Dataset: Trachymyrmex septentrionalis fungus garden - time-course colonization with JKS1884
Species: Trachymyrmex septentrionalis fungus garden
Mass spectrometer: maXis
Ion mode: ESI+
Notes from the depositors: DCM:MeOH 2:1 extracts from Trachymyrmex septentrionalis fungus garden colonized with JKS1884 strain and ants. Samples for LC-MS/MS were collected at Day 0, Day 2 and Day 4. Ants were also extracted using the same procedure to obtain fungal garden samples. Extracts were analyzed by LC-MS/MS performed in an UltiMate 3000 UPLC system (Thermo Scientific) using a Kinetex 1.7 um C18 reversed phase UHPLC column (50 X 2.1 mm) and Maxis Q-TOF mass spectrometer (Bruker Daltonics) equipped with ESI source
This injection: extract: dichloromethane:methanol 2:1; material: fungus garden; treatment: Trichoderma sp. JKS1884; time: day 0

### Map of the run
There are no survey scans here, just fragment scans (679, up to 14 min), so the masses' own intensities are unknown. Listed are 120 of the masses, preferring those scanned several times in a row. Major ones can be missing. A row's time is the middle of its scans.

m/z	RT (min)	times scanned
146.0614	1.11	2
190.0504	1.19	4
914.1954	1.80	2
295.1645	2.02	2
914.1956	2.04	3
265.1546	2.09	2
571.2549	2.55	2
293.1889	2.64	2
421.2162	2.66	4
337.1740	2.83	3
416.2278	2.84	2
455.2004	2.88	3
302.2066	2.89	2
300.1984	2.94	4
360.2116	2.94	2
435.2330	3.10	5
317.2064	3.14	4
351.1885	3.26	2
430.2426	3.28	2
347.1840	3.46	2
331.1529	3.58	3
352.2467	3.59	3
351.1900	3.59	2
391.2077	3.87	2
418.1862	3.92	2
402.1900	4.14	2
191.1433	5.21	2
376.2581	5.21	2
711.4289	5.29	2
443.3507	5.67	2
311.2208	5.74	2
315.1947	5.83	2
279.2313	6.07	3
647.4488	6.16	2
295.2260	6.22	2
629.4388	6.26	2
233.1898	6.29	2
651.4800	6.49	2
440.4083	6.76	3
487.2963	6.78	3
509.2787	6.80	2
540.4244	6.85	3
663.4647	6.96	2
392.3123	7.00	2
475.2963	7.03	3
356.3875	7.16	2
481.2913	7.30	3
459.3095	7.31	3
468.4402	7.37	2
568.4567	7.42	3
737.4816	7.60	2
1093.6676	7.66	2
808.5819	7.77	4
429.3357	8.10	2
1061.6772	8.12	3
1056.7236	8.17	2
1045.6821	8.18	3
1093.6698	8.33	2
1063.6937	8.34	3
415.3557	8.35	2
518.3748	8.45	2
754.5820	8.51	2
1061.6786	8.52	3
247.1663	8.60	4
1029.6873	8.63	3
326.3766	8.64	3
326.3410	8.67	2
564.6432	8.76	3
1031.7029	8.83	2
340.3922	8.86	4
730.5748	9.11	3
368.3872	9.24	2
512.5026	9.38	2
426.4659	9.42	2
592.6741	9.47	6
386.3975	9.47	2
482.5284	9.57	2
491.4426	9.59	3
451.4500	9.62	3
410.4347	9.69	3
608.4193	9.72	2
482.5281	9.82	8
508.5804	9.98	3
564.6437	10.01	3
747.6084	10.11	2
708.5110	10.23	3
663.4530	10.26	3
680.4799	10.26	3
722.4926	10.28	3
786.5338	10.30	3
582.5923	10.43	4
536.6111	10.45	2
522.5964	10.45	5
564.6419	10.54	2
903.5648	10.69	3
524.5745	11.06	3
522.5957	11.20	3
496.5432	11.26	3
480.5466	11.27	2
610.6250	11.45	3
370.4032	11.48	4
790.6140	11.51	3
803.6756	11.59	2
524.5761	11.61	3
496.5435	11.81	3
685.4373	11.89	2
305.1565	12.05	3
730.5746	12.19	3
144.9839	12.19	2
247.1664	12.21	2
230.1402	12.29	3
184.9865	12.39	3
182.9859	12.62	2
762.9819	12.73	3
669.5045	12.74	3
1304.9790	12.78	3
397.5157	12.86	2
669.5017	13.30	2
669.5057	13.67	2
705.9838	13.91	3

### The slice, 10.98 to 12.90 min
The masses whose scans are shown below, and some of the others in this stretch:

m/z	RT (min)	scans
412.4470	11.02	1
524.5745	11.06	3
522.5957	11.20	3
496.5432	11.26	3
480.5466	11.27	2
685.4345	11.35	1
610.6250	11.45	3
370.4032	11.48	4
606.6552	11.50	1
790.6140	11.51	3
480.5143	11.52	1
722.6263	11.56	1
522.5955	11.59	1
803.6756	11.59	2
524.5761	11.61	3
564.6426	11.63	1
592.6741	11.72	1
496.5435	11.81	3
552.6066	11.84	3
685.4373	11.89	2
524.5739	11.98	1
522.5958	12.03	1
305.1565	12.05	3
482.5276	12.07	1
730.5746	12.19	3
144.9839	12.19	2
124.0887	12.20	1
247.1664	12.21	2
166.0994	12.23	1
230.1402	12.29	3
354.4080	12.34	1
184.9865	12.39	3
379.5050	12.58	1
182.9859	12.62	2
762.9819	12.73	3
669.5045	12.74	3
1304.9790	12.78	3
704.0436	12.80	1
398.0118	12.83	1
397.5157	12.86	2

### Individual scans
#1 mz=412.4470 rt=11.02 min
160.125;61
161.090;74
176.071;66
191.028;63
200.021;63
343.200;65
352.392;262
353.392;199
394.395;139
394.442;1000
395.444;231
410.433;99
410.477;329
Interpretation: C27H58NO+; most likely C27H57NO as [M+H]+. No structure assigned.

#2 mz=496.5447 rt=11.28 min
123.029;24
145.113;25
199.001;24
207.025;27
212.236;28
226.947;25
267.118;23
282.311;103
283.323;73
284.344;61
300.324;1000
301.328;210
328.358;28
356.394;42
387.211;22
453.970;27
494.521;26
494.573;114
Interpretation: The ion is C33H70NO+. A better scan would help confirm this.

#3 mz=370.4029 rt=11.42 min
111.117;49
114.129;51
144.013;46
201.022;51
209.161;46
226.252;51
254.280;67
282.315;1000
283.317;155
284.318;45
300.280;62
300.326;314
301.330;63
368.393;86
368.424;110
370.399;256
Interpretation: The ion is C24H52NO+. Estimated probability 0.99.
Annotated peaks: 111.117: C8H15+; 114.129: C7H16N+; 282.315: C19H40N+; 300.326: C19H42NO+

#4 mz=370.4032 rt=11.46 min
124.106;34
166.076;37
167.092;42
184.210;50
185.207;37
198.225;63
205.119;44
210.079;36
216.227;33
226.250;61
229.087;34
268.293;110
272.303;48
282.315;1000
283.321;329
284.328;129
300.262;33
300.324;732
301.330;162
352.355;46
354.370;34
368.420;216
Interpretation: Best ion formula, uncertain: C24H52NO+. A better scan would help confirm this.

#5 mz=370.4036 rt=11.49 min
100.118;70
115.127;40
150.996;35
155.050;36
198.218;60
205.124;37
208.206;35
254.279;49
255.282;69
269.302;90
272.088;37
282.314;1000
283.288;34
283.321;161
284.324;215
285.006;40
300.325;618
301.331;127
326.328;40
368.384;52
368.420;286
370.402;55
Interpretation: Best ion formula, uncertain: C24H52NO+. A better scan would help confirm this.

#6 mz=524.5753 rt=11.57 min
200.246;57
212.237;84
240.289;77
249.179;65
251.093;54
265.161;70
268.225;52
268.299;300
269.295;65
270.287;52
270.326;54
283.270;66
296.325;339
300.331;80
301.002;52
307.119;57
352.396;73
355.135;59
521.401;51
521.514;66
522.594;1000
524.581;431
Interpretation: Best ion formula, uncertain: C35H74NO+. Much of the strong signal is not assigned to this ion.

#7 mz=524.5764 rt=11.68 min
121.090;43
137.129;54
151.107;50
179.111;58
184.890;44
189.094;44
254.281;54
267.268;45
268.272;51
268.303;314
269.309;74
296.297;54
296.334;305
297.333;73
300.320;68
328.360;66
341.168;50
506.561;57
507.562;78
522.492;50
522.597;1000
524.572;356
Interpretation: C35H74NO+; most likely C35H73NO as [M+H]+. No structure assigned.

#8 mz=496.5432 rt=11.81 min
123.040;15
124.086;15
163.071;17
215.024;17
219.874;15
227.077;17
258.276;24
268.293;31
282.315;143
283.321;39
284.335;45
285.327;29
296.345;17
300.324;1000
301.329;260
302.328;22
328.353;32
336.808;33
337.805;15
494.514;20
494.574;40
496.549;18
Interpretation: The ion is C33H70NO+. A better scan would help confirm this.

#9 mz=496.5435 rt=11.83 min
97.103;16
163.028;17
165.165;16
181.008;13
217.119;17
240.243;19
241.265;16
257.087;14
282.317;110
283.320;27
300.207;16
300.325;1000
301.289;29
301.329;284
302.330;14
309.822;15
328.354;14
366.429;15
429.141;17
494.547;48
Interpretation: The ion is C33H70NO+. A better scan would help confirm this.

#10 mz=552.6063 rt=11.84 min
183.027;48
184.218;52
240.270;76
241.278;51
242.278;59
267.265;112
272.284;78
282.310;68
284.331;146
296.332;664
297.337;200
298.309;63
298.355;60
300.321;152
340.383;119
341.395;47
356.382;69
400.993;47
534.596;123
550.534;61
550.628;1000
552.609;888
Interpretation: Best ion formula, uncertain: C37H78NO+.

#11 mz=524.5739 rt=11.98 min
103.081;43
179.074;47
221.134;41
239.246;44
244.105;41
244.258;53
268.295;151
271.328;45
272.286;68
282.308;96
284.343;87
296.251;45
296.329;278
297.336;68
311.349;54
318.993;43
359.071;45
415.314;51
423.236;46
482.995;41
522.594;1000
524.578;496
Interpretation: The ion is C35H74NO+. A better scan would help confirm this. Much of the strong signal is not assigned to this ion.

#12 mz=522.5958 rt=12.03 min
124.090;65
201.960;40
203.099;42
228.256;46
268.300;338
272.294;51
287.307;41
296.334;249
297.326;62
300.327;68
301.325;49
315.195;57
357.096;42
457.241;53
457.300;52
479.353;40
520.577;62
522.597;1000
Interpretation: Best ion formula, uncertain: C36H76N+.

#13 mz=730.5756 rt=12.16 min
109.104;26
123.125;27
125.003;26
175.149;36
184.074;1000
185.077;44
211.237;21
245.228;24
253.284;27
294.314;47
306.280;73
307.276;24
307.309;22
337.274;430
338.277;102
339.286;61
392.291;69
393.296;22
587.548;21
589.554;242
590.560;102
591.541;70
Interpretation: The ion is C41H81NO7P+. Estimated probability 0.99. Likely class: Glycerophospholipids.
Annotated peaks: 184.074: C5H15NO4P+; 306.280: C20H36NO+; 337.274: C21H37O3+; 591.541: C38H71O4+

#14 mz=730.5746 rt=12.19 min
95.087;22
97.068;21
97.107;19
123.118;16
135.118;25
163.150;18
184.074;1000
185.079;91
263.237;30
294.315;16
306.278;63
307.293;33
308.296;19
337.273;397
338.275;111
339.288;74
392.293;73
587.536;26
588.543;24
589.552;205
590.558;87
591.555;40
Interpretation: The ion is C41H81NO7P+. Estimated probability 0.99.
Annotated peaks: 184.074: C5H15NO4P+; 337.273: C21H37O3+; 392.293: C20H43NO4P+

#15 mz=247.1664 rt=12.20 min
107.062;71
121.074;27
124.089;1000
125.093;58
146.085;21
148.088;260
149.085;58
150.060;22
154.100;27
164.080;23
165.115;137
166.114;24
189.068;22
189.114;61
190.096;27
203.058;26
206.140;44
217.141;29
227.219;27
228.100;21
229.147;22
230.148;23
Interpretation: The ion is C12H19N6+. Another ion of the same compound would help confirm this. Much of the strong signal is not assigned to this ion.

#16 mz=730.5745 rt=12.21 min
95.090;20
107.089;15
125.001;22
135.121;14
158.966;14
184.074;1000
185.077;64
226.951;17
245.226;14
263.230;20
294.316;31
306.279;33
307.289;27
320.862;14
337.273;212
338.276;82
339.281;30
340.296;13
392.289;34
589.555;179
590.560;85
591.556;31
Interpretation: The ion is C41H81NO7P+. Estimated probability 0.99.
Annotated peaks: 184.074: C5H15NO4P+; 337.273: C21H37O3+; 589.555: C39H73O3+

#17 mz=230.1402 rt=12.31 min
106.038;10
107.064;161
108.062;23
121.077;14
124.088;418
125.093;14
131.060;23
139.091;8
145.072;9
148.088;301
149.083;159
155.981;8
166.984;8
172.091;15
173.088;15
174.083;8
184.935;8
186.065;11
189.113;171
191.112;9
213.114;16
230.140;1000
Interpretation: The ion is C12H16N5+. Estimated probability 1.00.
Annotated peaks: 124.088: C6H10N3+; 148.088: C8H10N3+; 149.083: C7H9N4+; 189.113: C10H13N4+; 230.140: C12H16N5+ (precursor)

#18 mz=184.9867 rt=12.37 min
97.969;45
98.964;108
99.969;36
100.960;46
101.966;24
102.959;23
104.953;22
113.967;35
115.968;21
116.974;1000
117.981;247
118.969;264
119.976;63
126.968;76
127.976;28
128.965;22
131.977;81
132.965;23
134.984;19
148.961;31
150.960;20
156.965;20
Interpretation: Reads as inorganic or metal-containing ion. Estimated probability 0.80.

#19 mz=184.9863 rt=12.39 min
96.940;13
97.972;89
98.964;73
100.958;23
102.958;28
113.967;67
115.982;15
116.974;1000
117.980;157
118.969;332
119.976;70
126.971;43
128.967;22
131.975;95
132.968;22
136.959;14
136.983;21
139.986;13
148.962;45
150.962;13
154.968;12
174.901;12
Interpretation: Reads as inorganic or metal-containing ion. Estimated probability 0.80.

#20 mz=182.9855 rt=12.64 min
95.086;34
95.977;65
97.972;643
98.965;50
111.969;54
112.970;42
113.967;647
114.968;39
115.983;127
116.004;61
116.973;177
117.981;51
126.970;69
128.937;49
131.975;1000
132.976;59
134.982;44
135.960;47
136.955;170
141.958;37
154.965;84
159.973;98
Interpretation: Reads as inorganic or metal-containing ion. Estimated probability 0.80.

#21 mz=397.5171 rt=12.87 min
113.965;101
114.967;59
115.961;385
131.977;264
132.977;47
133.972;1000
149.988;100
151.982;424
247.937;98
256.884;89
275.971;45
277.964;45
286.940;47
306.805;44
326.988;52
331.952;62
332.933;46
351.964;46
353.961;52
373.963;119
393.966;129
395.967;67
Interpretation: Reads as inorganic or metal-containing ion. Estimated probability 0.80.

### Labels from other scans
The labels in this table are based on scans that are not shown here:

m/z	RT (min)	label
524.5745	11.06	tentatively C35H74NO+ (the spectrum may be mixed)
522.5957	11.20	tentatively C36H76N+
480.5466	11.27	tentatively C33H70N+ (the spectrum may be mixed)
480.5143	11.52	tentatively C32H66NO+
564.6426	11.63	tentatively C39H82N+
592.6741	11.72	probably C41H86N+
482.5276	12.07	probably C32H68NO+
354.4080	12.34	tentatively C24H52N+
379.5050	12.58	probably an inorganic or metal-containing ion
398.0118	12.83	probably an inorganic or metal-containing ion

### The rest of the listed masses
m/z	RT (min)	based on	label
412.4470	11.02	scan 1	probably C27H57NO [M+H]+
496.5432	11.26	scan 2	probably C33H70NO+
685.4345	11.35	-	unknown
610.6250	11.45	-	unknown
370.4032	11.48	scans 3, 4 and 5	C24H52NO+
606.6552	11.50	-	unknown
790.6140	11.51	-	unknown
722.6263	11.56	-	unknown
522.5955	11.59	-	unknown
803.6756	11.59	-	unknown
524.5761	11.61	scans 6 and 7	probably C35H73NO [M+H]+
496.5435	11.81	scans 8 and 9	probably C33H70NO+
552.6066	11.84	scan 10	tentatively C37H78NO+
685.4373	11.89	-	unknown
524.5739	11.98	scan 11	probably C35H74NO+ (the spectrum may be mixed)
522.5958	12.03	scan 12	tentatively C36H76N+
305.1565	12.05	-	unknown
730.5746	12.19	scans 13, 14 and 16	C41H81NO7P+
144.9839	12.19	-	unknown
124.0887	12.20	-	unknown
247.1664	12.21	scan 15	probably C12H19N6+ (the spectrum may be mixed)
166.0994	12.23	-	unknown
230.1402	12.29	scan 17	C12H16N5+
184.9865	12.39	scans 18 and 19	probably an inorganic or metal-containing ion
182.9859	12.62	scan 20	probably an inorganic or metal-containing ion
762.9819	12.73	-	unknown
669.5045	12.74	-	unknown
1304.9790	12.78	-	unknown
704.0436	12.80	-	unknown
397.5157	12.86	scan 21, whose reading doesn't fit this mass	unknown